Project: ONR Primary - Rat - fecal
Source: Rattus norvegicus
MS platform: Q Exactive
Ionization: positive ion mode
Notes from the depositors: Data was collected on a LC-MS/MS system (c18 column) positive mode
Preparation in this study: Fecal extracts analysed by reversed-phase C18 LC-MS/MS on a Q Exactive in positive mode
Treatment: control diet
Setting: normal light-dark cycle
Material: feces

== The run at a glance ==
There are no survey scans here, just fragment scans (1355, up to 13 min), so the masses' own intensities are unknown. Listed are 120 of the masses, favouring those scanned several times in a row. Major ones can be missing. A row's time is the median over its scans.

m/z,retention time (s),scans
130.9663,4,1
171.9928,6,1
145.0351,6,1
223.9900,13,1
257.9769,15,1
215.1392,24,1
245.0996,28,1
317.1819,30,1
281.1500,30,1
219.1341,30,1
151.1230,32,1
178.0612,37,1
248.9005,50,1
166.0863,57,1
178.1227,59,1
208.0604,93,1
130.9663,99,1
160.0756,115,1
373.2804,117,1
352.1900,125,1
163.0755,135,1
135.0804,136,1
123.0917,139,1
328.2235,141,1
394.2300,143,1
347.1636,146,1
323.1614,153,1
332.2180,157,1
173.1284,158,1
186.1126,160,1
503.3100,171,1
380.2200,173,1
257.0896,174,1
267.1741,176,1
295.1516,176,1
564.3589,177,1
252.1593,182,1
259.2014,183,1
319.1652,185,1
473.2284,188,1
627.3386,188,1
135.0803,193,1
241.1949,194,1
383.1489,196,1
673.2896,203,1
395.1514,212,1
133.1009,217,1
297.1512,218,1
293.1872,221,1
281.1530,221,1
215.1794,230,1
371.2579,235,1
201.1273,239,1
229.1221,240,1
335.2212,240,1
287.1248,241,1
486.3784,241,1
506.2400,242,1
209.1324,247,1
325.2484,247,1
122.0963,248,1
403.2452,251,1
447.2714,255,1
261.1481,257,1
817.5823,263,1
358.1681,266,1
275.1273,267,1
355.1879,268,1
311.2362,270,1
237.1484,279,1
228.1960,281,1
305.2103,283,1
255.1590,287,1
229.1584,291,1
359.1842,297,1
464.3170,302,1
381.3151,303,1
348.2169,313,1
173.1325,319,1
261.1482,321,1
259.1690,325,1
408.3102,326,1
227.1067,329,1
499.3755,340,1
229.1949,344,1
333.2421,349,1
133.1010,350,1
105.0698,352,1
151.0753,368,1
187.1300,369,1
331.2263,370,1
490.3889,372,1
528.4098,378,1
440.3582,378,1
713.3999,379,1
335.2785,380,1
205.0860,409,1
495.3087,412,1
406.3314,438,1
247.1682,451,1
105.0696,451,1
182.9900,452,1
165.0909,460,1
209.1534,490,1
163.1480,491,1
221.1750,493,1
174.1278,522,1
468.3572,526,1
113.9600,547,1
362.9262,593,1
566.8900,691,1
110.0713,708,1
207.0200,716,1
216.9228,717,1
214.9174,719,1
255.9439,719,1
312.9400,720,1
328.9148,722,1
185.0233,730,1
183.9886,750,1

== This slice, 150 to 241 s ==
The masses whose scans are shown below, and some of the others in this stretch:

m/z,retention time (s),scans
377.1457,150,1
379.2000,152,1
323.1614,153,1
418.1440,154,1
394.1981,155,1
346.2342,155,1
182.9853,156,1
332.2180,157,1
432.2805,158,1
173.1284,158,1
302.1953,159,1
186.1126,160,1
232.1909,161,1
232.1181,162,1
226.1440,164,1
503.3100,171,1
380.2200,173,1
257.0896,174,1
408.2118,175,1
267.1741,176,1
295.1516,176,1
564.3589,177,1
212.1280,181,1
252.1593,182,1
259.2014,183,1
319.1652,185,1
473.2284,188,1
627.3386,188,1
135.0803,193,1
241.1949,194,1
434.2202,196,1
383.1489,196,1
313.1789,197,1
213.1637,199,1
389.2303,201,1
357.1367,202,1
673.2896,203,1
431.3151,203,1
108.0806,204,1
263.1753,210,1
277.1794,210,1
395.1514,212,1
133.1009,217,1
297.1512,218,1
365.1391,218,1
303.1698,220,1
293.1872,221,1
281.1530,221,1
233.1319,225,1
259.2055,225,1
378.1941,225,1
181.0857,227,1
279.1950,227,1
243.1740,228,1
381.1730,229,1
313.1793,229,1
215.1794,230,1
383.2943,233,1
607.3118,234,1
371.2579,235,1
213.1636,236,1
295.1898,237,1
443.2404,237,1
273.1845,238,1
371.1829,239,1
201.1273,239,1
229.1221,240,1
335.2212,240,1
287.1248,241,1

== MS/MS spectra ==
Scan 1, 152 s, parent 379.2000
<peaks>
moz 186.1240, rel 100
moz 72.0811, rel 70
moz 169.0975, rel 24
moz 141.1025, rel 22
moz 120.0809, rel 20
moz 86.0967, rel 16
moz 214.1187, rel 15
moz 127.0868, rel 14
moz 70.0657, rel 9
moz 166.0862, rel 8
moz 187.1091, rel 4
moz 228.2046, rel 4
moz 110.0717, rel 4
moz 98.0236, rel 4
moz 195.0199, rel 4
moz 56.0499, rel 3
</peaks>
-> Candidate ion formulas, none certain: C15H31N4O5S+ 0.10. Low-mass fragments fit 169.0975 C8H13N2O2+, 141.1025 C7H13N2O+, 127.0868 C6H11N2O+, 120.0809 C8H10N+, 86.0967 C5H12N+, 72.0811 C4H10N+, 70.0657 C4H8N+.

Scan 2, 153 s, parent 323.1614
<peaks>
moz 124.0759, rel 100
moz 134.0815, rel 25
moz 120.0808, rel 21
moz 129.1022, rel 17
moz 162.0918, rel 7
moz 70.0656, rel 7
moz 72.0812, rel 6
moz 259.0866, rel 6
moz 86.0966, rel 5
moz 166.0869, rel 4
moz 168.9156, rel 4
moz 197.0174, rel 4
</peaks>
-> Low-mass fragments fit 134.0815 C5H12NO3+, 129.1022 C6H13N2O+, 124.0759 C7H10NO+, 120.0808 C8H10N+, 86.0966 C5H12N+, 72.0812 C4H10N+, 70.0656 C4H8N+.

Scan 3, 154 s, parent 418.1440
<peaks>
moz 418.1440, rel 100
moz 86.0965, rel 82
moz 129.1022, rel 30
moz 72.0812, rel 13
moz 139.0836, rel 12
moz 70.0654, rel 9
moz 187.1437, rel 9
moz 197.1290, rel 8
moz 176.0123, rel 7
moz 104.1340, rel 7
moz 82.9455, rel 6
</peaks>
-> Low-mass fragments fit 129.1022 C6H13N2O+, 86.0965 C5H12N+, 72.0812 C4H10N+, 70.0654 C4H8N+.

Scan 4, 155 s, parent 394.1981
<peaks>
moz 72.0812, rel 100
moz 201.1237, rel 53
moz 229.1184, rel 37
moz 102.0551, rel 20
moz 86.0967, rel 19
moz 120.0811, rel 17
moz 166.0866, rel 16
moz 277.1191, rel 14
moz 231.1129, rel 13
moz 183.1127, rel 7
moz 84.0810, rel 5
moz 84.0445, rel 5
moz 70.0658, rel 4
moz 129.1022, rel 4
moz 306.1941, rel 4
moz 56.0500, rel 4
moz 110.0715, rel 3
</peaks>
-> Likely Val-Glu-Phe, CC(C)C(N)C(=O)NC(CCC(=O)O)C(=O)NC(Cc1ccccc1)C(=O)O or a close isomer (C19H27N3O6, [M+H]+). Likely class: Carboxylic acids and derivatives.
Peak formulas, by exact mass:
- 70.0658 C4H8N+
- 72.0812 C4H10N+
- 84.0445 C4H6NO+
- 84.0810 C5H10N+
- 86.0967 C5H12N+
- 102.0551 C4H8NO2+
- 120.0811 C8H10N+
- 166.0866 C9H12NO2+
- 183.1127 C9H15N2O2+
- 201.1237 C9H17N2O3+
- 229.1184 C10H17N2O4+
- 231.1129 C13H15N2O2+
- 277.1191 C14H17N2O4+

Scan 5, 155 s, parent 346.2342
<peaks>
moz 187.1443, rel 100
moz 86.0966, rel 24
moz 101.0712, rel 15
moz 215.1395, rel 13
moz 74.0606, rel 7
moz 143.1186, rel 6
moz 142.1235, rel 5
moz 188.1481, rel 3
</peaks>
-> Likely formula C16H31N3O5 ([M+H]+, ion C16H32N3O5+). Likely class: Polypeptides.
Ranked candidates for C16H31N3O5 [M+H]+:
- 13% Thr-Ile-Ile, CCC(C)C(NC(=O)C(NC(=O)C(N)C(C)O)C(C)CC)C(=O)O
- 7% Thr-Ile-Leu, CCC(C)C(NC(=O)C(N)C(C)O)C(=O)NC(CC(C)C)C(=O)O
- 5% Thr-Leu-Ile, CCC(C)C(NC(=O)C(CC(C)C)NC(=O)C(N)C(C)O)C(=O)O
- 75% other
Peak formulas, by exact mass:
- 74.0606 C3H8NO+
- 86.0966 C5H12N+
- 101.0712 C4H9N2O+
- 142.1235 C8H16NO+
- 143.1186 C7H15N2O+
- 187.1443 C9H19N2O2+
- 215.1395 C10H19N2O3+

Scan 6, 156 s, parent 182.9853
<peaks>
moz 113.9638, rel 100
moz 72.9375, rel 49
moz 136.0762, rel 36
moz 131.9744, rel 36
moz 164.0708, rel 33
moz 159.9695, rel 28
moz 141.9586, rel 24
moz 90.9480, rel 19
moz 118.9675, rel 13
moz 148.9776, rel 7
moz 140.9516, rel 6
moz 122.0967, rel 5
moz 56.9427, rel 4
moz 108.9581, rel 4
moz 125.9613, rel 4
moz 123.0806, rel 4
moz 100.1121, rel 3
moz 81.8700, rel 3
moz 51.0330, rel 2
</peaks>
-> Likely inorganic or metal-containing ion.

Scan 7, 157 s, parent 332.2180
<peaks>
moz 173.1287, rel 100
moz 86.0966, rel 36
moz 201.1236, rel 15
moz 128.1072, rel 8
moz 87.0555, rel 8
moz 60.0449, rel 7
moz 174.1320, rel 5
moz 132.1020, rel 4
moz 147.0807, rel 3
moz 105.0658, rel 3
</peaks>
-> Likely formula C15H29N3O5 ([M+H]+, ion C15H30N3O5+).
Ranked candidates for C15H29N3O5 [M+H]+:
- 16% Ser-Ile-Ile, CCC(C)C(NC(=O)C(NC(=O)C(N)CO)C(C)CC)C(=O)O
- 10% Ser-Ile-Leu, CCC(C)C(NC(=O)C(N)CO)C(=O)NC(CC(C)C)C(=O)O
- 4% Ser-Leu-Leu, CC(C)CC(NC(=O)C(CC(C)C)NC(=O)C(N)CO)C(=O)O
- 4% Ser-Leu-Ile, CCC(C)C(NC(=O)C(CC(C)C)NC(=O)C(N)CO)C(=O)O
- 66% other
Peak formulas, by exact mass:
- 60.0449 C2H6NO+
- 86.0966 C5H12N+
- 87.0555 C3H7N2O+
- 128.1072 C7H14NO+
- 132.1020 C6H14NO2+
- 173.1287 C8H17N2O2+
- 201.1236 C9H17N2O3+

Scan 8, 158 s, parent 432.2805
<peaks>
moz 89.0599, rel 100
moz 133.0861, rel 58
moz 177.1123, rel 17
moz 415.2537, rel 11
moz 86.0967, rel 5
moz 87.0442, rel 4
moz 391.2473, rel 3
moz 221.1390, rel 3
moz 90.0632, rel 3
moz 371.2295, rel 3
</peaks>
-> Likely Nonaethylene glycol, OCCOCCOCCOCCOCCOCCOCCOCCOCCO (C18H38O10, [M+NH4]+). Likely class: Organooxygen compounds.
Ranked candidates for C18H38O10 [M+NH4]+:
- 88% Nonaethylene glycol, OCCOCCOCCOCCOCCOCCOCCOCCOCCO
- 12% other
Peak formulas, by exact mass:
- 89.0599 C4H9O2+ (piece *CCOCCO)
- 133.0861 C6H13O3+ (piece *CCOCCOCCO)
- 177.1123 C8H17O4+ (piece *CCOCCOCCOCCO)
- 415.2537 C18H39O10+ (loss of NH3)

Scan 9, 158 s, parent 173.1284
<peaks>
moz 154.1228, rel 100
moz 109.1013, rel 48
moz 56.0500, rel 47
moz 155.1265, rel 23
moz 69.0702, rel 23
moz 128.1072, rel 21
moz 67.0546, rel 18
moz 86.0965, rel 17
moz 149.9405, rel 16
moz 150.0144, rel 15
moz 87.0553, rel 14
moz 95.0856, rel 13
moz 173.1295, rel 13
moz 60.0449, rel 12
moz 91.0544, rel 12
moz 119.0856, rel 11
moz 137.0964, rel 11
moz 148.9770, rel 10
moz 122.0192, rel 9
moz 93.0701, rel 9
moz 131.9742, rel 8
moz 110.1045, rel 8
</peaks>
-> Ion formula C8H17N2O2+; adduct and structure open.

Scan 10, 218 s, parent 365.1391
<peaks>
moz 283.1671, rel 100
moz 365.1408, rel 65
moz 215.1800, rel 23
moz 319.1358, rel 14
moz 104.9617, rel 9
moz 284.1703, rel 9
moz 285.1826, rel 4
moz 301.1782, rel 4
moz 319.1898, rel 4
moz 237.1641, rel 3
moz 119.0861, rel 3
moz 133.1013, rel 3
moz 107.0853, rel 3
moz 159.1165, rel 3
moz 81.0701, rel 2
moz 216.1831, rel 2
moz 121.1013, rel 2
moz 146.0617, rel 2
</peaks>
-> Likely formula C17H26O5S ([M+Na]+, ion C17H26NaO5S+).
Peak formulas, by exact mass:
- 104.9617 H2NaO3S+
- 215.1800 C16H23+
- 283.1671 C17H24NaO2+ (loss of H2O3S)
- 285.1826 C17H26NaO2+ (loss of SO3)
- 365.1408 C17H26NaO5S+ precursor

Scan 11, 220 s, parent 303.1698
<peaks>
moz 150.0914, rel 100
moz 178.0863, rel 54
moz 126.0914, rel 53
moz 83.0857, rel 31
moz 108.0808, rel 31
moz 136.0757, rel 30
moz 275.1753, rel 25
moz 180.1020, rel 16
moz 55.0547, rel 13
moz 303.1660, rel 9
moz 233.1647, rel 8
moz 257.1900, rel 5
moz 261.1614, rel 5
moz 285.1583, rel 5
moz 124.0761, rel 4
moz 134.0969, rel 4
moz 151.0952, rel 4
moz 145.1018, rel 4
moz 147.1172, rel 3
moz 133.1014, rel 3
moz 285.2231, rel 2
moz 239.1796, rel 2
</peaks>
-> Ion formula C17H23N2O3+; adduct and structure open.
Peak formulas, by exact mass:
- 55.0547 C4H7+
- 83.0857 C6H11+
- 108.0808 C7H10N+
- 126.0914 C7H12NO+
- 136.0757 C8H10NO+
- 150.0914 C9H12NO+
- 178.0863 C10H12NO2+
- 180.1020 C10H14NO2+
- 233.1647 C14H21N2O+ (loss of C3H2O2)
- 275.1753 C16H23N2O2+ (loss of CO)

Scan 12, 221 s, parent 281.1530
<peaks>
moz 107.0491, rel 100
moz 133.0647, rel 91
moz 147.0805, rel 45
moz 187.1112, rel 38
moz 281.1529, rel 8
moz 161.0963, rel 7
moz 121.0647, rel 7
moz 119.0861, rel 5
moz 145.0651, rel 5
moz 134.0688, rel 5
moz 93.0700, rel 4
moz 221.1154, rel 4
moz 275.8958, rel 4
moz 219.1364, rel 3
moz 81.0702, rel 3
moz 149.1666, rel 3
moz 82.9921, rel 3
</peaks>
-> Ion formula C19H21O2+; adduct and structure open.
Peak formulas, by exact mass:
- 93.0700 C7H9+
- 107.0491 C7H7O+
- 119.0861 C9H11+
- 121.0647 C8H9O+
- 133.0647 C9H9O+
- 145.0651 C10H9O+
- 147.0805 C10H11O+
- 161.0963 C11H13O+
- 187.1112 C13H15O+ (loss of C6H6O)
- 281.1529 C19H21O2+ precursor

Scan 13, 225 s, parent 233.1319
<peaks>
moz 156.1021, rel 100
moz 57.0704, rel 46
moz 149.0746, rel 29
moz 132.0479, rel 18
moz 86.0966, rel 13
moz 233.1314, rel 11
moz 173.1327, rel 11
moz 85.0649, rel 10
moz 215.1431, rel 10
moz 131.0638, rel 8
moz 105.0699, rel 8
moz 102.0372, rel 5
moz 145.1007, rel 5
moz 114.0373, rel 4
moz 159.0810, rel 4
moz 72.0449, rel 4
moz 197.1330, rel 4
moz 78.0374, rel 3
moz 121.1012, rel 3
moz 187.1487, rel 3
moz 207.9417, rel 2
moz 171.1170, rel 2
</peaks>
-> Likely formula C10H20N2O2S ([M+H]+, ion C10H21N2O2S+). Likely class: Carboxylic acids and derivatives.
Ranked candidates for C10H20N2O2S [M+H]+:
- 15% CCC(C)C(=O)NCCC(=O)NCCS (in silico)
- 85% other
Peak formulas, by exact mass:
- 57.0704 C4H9+
- 85.0649 C5H9O+
- 86.0966 C5H12N+
- 102.0372 C4H8NS+
- 105.0699 C8H9+
- 114.0373 C5H8NS+
- 131.0638 C5H11N2S+
- 132.0479 C5H10NOS+
- 149.0746 C5H13N2OS+ (loss of C5H8O)
- 156.1021 C8H14NO2+ (loss of C2H7NS)
- 233.1314 C10H21N2O2S+ precursor

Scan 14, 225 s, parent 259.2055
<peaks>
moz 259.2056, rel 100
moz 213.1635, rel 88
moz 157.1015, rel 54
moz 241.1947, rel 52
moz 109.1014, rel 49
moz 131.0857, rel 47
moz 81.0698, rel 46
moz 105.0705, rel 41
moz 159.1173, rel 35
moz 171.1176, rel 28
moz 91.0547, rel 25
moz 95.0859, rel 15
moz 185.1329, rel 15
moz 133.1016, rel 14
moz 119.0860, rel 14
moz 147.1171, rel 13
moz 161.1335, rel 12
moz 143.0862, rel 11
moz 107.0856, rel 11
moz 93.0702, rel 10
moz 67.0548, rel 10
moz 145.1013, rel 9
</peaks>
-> Ion formula C18H27O+; adduct and structure open.
Peak formulas, by exact mass:
- 67.0548 C5H7+
- 81.0698 C6H9+
- 91.0547 C7H7+
- 93.0702 C7H9+
- 95.0859 C7H11+
- 105.0705 C8H9+
- 107.0856 C8H11+
- 109.1014 C8H13+
- 119.0860 C9H11+
- 131.0857 C10H11+
- 133.1016 C10H13+
- 143.0862 C11H11+
- 145.1013 C11H13+
- 147.1171 C11H15+
- 157.1015 C12H13+
- 159.1173 C12H15+
- 161.1335 C12H17+ (loss of C6H10O)
- 171.1176 C13H15+ (loss of C5H12O)
- 185.1329 C14H17+ (loss of C4H10O)
- 213.1635 C16H21+ (loss of C2H6O)
- 241.1947 C18H25+ (loss of H2O)
- 259.2056 C18H27O+ precursor

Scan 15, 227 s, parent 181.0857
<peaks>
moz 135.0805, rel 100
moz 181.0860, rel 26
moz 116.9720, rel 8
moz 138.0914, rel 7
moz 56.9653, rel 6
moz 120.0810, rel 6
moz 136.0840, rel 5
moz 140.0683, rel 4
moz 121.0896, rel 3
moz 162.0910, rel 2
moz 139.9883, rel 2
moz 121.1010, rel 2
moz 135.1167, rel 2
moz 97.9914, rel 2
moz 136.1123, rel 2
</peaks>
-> Likely formula C10H12O3 ([M+H]+, ion C10H13O3+).
Peak formulas, by exact mass:
- 135.0805 C9H11O+ (loss of CH2O2)
- 181.0860 C10H13O3+ precursor

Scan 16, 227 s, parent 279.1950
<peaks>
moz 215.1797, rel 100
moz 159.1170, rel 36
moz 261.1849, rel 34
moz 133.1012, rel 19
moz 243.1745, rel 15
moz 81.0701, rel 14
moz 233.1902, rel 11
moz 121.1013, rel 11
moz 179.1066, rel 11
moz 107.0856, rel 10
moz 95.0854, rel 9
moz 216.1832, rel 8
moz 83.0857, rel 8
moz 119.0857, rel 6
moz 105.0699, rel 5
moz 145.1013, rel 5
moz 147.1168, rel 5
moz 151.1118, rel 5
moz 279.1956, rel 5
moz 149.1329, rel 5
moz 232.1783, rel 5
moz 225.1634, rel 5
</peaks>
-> Likely formula C17H26O3 ([M+H]+, ion C17H27O3+).
Peak formulas, by exact mass:
- 81.0701 C6H9+
- 83.0857 C6H11+
- 95.0854 C7H11+
- 105.0699 C8H9+
- 107.0856 C8H11+
- 119.0857 C9H11+
- 121.1013 C9H13+
- 133.1012 C10H13+
- 145.1013 C11H13+
- 147.1168 C11H15+
- 149.1329 C11H17+
- 151.1118 C10H15O+
- 159.1170 C12H15+
- 179.1066 C11H15O2+
- 215.1797 C16H23+ (loss of CH2O2 + H2O)
- 225.1634 C17H21+ (loss of 3 H2O)
- 233.1902 C16H25O+ (loss of CH2O2)
- 243.1745 C17H23O+ (loss of 2 H2O)
- 261.1849 C17H25O2+ (loss of H2O)
- 279.1956 C17H27O3+ precursor

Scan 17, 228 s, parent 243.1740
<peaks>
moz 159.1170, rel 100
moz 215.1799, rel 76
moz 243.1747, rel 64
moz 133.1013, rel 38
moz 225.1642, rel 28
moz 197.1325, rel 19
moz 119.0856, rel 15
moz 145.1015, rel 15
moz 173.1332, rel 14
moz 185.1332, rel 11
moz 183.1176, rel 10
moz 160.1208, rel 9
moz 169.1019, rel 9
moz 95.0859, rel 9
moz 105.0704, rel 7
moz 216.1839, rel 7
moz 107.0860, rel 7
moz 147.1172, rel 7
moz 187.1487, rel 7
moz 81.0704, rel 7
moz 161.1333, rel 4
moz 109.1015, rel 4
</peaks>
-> Elutes with scan 16, and together they fit one molecule, C17H26O3, as [M+H]+ there and [M+H-2H2O]+ here. So this ion is probably C17H23O+.
Peak formulas, by exact mass:
- 81.0704 C6H9+
- 95.0859 C7H11+
- 105.0704 C8H9+
- 107.0860 C8H11+
- 119.0856 C9H11+
- 133.1013 C10H13+
- 145.1015 C11H13+ (loss of C6H10O)
- 147.1172 C11H15+ (loss of C6H8O)
- 159.1170 C12H15+ (loss of C5H8O)
- 169.1019 C13H13+ (loss of C4H10O)
- 173.1332 C13H17+ (loss of C4H6O)
- 183.1176 C14H15+ (loss of C3H8O)
- 185.1332 C14H17+ (loss of C3H6O)
- 187.1487 C14H19+ (loss of C3H4O)
- 197.1325 C15H17+ (loss of C2H6O)
- 215.1799 C16H23+ (loss of CO)
- 225.1642 C17H21+ (loss of H2O)
- 243.1747 C17H23O+ precursor

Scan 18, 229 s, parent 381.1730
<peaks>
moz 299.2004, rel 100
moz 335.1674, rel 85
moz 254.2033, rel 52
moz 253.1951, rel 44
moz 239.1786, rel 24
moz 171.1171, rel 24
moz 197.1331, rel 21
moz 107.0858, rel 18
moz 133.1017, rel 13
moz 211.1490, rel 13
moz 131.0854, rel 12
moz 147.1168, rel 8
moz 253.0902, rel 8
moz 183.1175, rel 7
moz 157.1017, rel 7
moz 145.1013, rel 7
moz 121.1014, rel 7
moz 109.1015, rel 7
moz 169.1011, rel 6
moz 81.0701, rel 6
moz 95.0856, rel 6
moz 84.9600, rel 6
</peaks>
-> Formula C20H28O5S ([M+H]+), rings plus double bonds: 7. No structure assigned.
Peak formulas, by exact mass:
- 81.0701 C6H9+
- 95.0856 C7H11+
- 107.0858 C8H11+
- 109.1015 C8H13+
- 121.1014 C9H13+
- 131.0854 C10H11+
- 133.1017 C10H13+
- 145.1013 C11H13+
- 147.1168 C11H15+
- 157.1017 C12H13+
- 169.1011 C13H13+
- 171.1171 C13H15+
- 183.1175 C14H15+
- 197.1331 C15H17+
- 211.1490 C16H19+
- 253.0902 C13H17O3S+
- 253.1951 C19H25+
- 254.2033 C19H26+•
- 299.2004 C20H27O2+ (loss of H2O3S)
- 335.1674 C19H27O3S+ (loss of CH2O2)

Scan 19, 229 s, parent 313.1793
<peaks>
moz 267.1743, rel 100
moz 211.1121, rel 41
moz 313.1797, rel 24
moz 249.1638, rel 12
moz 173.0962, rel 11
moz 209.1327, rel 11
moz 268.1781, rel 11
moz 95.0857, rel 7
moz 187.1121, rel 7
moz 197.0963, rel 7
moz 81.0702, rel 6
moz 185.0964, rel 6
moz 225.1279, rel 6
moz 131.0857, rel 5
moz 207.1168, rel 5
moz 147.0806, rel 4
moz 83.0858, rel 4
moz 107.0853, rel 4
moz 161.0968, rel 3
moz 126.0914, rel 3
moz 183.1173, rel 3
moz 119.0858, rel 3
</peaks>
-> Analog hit: 7-hydroxy-1,4a-dimethyl-9-oxo-7-propan-2-yl-2,3,4,4b,5,6,10,10a-octahydrophenanthrene-1-carboxylic acid | CC(C)C1(O)C=C2C(=O)CC3C(C)(C(=O)O)CCCC3(C)C2CC1 | [M+H-H2O]+ | delta -4.0313 | -H4. (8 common, 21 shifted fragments) That gives C20H25O3+. Treat the relationship as a lead only.
Peak formulas, by exact mass:
- 81.0702 C6H9+
- 95.0857 C7H11+
- 107.0853 C8H11+
- 119.0858 C9H11+
- 131.0857 C10H11+
- 147.0806 C10H11O+
- 161.0968 C11H13O+
- 183.1173 C14H15+
- 185.0964 C13H13O+
- 197.0963 C14H13O+
- 207.1168 C16H15+
- 209.1327 C16H17+
- 211.1121 C15H15O+
- 225.1279 C16H17O+ (loss of C4H8O2)
- 249.1638 C19H21+ (loss of CH2O2 + H2O)
- 267.1743 C19H23O+ (loss of CH2O2)
- 313.1797 C20H25O3+ precursor

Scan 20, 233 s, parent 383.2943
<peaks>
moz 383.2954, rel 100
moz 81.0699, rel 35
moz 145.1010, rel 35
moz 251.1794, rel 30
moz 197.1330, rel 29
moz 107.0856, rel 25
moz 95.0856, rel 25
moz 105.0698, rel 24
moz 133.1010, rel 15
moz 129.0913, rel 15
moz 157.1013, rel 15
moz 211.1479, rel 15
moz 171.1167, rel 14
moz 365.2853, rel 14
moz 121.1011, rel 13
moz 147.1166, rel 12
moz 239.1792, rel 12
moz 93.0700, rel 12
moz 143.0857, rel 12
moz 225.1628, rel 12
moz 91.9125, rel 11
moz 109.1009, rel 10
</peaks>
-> Ion formula C26H39O2+; adduct and structure open. Likely class: Steroids and steroid derivatives.
Peak formulas, by exact mass:
- 81.0699 C6H9+
- 93.0700 C7H9+
- 95.0856 C7H11+
- 105.0698 C8H9+
- 107.0856 C8H11+
- 109.1009 C8H13+
- 121.1011 C9H13+
- 129.0913 C7H13O2+
- 133.1010 C10H13+
- 143.0857 C11H11+
- 145.1010 C11H13+
- 147.1166 C11H15+
- 157.1013 C12H13+
- 171.1167 C13H15+
- 197.1330 C15H17+
- 211.1479 C16H19+
- 239.1792 C18H23+
- 251.1794 C19H23+
- 365.2853 C26H37O+ (loss of H2O)
- 383.2954 C26H39O2+ precursor

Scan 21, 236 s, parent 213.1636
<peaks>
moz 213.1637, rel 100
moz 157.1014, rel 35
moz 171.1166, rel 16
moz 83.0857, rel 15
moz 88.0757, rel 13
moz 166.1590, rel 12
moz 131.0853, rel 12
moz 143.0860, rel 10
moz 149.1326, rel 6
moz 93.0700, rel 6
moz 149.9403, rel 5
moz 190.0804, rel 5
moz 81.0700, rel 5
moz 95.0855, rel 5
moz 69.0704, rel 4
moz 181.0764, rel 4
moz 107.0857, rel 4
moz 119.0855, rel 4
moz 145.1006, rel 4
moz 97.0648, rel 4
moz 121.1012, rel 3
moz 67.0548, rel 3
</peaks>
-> Ion formula C16H21+; adduct and structure open.
Peak formulas, by exact mass:
- 67.0548 C5H7+
- 69.0704 C5H9+
- 81.0700 C6H9+
- 83.0857 C6H11+
- 93.0700 C7H9+
- 95.0855 C7H11+
- 107.0857 C8H11+
- 119.0855 C9H11+ (loss of C7H10)
- 121.1012 C9H13+ (loss of C7H8)
- 131.0853 C10H11+ (loss of C6H10)
- 143.0860 C11H11+ (loss of C5H10)
- 145.1006 C11H13+ (loss of C5H8)
- 149.1326 C11H17+ (loss of C5H4)
- 157.1014 C12H13+ (loss of C4H8)
- 171.1166 C13H15+ (loss of C3H6)
- 213.1637 C16H21+ precursor

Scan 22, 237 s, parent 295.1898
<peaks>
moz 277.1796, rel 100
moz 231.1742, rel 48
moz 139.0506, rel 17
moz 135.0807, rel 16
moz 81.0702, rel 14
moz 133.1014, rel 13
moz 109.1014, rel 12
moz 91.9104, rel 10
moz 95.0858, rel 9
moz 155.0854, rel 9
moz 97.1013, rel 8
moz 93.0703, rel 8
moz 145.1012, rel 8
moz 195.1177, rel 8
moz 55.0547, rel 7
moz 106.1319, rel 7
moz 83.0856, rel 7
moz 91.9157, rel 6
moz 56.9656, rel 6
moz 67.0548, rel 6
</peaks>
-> Likely formula C17H26O4 ([M+H]+, ion C17H27O4+).
Peak formulas, by exact mass:
- 55.0547 C4H7+
- 67.0548 C5H7+
- 81.0702 C6H9+
- 83.0856 C6H11+
- 93.0703 C7H9+
- 95.0858 C7H11+
- 97.1013 C7H13+
- 109.1014 C8H13+
- 133.1014 C10H13+
- 135.0807 C9H11O+
- 145.1012 C11H13+
- 155.0854 C12H11+
- 195.1177 C15H15+
- 231.1742 C16H23O+ (loss of CH2O2 + H2O)
- 277.1796 C17H25O3+ (loss of H2O)

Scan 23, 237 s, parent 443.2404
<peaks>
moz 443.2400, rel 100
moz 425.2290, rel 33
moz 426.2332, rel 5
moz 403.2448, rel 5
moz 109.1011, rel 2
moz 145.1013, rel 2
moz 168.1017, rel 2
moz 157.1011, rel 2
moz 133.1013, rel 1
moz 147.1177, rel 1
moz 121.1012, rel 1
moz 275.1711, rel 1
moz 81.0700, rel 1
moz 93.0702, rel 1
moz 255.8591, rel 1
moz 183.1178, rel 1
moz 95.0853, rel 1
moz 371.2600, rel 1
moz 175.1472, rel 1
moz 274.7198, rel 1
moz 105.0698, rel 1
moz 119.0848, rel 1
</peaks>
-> Likely formula C24H36O6 ([M+Na]+, ion C24H36NaO6+).
Peak formulas, by exact mass:
- 109.1011 C8H13+
- 121.1012 C9H13+
- 133.1013 C10H13+
- 145.1013 C11H13+
- 147.1177 C11H15+
- 157.1011 C12H13+
- 425.2290 C24H34NaO5+ (loss of H2O)
- 443.2400 C24H36NaO6+ precursor

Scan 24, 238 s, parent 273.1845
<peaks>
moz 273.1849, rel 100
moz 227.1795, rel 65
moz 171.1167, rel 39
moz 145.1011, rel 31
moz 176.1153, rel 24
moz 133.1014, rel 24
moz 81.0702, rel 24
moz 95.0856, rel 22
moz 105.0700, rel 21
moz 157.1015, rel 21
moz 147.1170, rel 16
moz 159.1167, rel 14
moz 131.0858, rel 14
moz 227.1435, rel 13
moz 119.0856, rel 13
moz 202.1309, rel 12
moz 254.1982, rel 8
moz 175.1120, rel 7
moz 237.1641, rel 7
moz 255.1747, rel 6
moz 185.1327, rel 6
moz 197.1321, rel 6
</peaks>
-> Ion formula C18H25O2+; adduct and structure open.
Ranked candidates for C18H24O2 [M+H]+:
- 8% C=C1CCC2C(=CCCC)C(=O)OC2C2C(=C)CCC12
- 7% C=C1CCCC2(C)CC3OC(=O)C4(CC45CC5)C3CC12
- 4% C=C1CC23CC1CCC2C12CCCC(C)(C(=O)O1)C2C3 (in silico)
- 81% other
Peak formulas, by exact mass:
- 81.0702 C6H9+
- 95.0856 C7H11+
- 105.0700 C8H9+
- 119.0856 C9H11+
- 131.0858 C10H11+
- 133.1014 C10H13+
- 145.1011 C11H13+
- 147.1170 C11H15+
- 157.1015 C12H13+
- 159.1167 C12H15+
- 171.1167 C13H15+
- 175.1120 C12H15O+ (loss of C6H10O)
- 185.1327 C14H17+ (loss of C4H8O2)
- 197.1321 C15H17+ (loss of C3H8O2)
- 227.1435 C16H19O+ (loss of C2H6O)
- 227.1795 C17H23+ (loss of CH2O2)
- 237.1641 C18H21+ (loss of 2 H2O)
- 255.1747 C18H23O+ (loss of H2O)
- 273.1849 C18H25O2+ precursor

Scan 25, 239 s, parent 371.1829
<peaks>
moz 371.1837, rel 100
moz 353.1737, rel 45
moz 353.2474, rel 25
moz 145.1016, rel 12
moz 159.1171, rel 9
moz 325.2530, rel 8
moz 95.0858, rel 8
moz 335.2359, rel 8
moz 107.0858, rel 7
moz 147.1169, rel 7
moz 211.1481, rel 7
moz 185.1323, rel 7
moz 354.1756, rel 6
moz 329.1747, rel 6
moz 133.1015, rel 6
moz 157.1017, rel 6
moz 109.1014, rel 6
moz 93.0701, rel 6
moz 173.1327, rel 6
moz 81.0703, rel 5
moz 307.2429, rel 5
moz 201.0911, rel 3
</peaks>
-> Likely formula C20H28O5 ([M+Na]+, ion C20H28NaO5+).
Peak formulas, by exact mass:
- 81.0703 C6H9+
- 93.0701 C7H9+
- 95.0858 C7H11+
- 107.0858 C8H11+
- 109.1014 C8H13+
- 133.1015 C10H13+
- 145.1016 C11H13+
- 147.1169 C11H15+
- 157.1017 C12H13+
- 159.1171 C12H15+
- 173.1327 C13H17+
- 185.1323 C14H17+
- 201.0911 C13H13O2+
- 211.1481 C16H19+
- 329.1747 C20H25O4+
- 353.1737 C20H26NaO4+ (loss of H2O)
- 371.1837 C20H28NaO5+ precursor

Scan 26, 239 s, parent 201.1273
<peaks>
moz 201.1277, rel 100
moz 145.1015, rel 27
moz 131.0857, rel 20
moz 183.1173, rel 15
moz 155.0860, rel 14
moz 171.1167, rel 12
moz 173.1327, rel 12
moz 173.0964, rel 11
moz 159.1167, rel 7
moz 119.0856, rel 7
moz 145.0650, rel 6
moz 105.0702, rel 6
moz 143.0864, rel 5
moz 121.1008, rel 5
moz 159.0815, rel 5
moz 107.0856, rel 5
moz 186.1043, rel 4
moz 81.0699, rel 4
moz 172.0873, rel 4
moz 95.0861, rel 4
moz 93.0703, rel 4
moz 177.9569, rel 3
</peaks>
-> Ion formula C14H17O+; adduct and structure open.
Peak formulas, by exact mass:
- 81.0699 C6H9+
- 93.0703 C7H9+
- 95.0861 C7H11+
- 105.0702 C8H9+ (loss of C6H8O)
- 107.0856 C8H11+ (loss of C6H6O)
- 119.0856 C9H11+ (loss of C5H6O)
- 121.1008 C9H13+ (loss of C5H4O)
- 131.0857 C10H11+ (loss of C4H6O)
- 143.0864 C11H11+ (loss of C3H6O)
- 145.0650 C10H9O+ (loss of C4H8)
- 145.1015 C11H13+ (loss of C3H4O)
- 155.0860 C12H11+ (loss of C2H6O)
- 159.0815 C11H11O+ (loss of C3H6)
- 159.1167 C12H15+ (loss of C2H2O)
- 171.1167 C13H15+ (loss of CH2O)
- 173.0964 C12H13O+ (loss of C2H4)
- 173.1327 C13H17+ (loss of CO)
- 183.1173 C14H15+ (loss of H2O)
- 186.1043 C13H14O+•
- 201.1277 C14H17O+ precursor

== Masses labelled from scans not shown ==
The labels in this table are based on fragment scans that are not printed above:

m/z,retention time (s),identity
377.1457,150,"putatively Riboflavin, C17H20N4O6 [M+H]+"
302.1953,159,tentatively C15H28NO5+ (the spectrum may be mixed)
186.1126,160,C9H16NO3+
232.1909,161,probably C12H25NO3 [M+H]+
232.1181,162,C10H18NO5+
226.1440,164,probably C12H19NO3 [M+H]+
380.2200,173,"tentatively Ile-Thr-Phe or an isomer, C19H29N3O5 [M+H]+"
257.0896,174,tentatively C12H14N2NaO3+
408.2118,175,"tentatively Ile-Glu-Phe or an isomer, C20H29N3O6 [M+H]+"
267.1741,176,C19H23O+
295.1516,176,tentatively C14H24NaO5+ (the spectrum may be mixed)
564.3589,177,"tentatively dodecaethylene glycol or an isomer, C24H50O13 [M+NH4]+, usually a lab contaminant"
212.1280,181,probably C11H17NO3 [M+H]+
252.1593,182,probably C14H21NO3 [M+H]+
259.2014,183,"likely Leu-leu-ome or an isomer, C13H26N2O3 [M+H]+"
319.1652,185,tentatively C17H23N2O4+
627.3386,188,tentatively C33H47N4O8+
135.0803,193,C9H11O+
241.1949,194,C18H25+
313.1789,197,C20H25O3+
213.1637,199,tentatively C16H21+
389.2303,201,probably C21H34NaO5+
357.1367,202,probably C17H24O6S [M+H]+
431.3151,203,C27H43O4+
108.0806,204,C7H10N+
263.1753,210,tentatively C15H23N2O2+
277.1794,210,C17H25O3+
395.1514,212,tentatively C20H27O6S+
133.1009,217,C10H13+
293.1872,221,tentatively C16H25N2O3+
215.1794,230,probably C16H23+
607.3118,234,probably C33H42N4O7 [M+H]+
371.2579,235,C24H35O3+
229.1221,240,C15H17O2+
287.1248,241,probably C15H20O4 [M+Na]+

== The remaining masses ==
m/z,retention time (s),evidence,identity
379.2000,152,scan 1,unlabelled
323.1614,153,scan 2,unlabelled
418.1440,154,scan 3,unlabelled
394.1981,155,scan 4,"likely Val-Glu-Phe or an isomer, C19H27N3O6 [M+H]+"
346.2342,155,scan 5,probably C16H31N3O5 [M+H]+
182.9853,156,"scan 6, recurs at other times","probably an inorganic or metal-containing ion (perhaps background, or a peak's tail)"
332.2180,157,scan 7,probably C15H29N3O5 [M+H]+
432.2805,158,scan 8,"likely Nonaethylene glycol, C18H38O10 [M+NH4]+, usually a lab contaminant"
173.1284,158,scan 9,probably C8H17N2O2+
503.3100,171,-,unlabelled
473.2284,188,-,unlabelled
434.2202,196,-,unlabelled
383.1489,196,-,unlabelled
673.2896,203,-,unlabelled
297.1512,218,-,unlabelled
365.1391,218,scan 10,probably C17H26O5S [M+Na]+
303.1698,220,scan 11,C17H23N2O3+
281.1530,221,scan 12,C19H21O2+
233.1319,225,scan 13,probably C10H20N2O2S [M+H]+
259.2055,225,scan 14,C18H27O+
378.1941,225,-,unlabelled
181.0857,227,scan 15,probably C10H12O3 [M+H]+
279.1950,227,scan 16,probably C17H26O3 [M+H]+
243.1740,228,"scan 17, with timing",probably [M+H-2H2O]+ of the molecule that gives 279.1950 (C17H26O3)
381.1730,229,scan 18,probably C20H28O5S [M+H]+
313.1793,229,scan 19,C20H25O3+
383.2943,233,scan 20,C26H39O2+
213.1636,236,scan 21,C16H21+
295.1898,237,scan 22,probably C17H26O4 [M+H]+
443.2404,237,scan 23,probably C24H36O6 [M+Na]+
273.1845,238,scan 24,C18H25O2+
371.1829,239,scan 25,probably C20H28O5 [M+Na]+
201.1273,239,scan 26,C14H17O+
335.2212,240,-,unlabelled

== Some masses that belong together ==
- At 227 s, 2 masses probably come from one molecule, C17H26O3: 279.1950 [M+H]+ and 243.1740 [M+H-2H2O]+.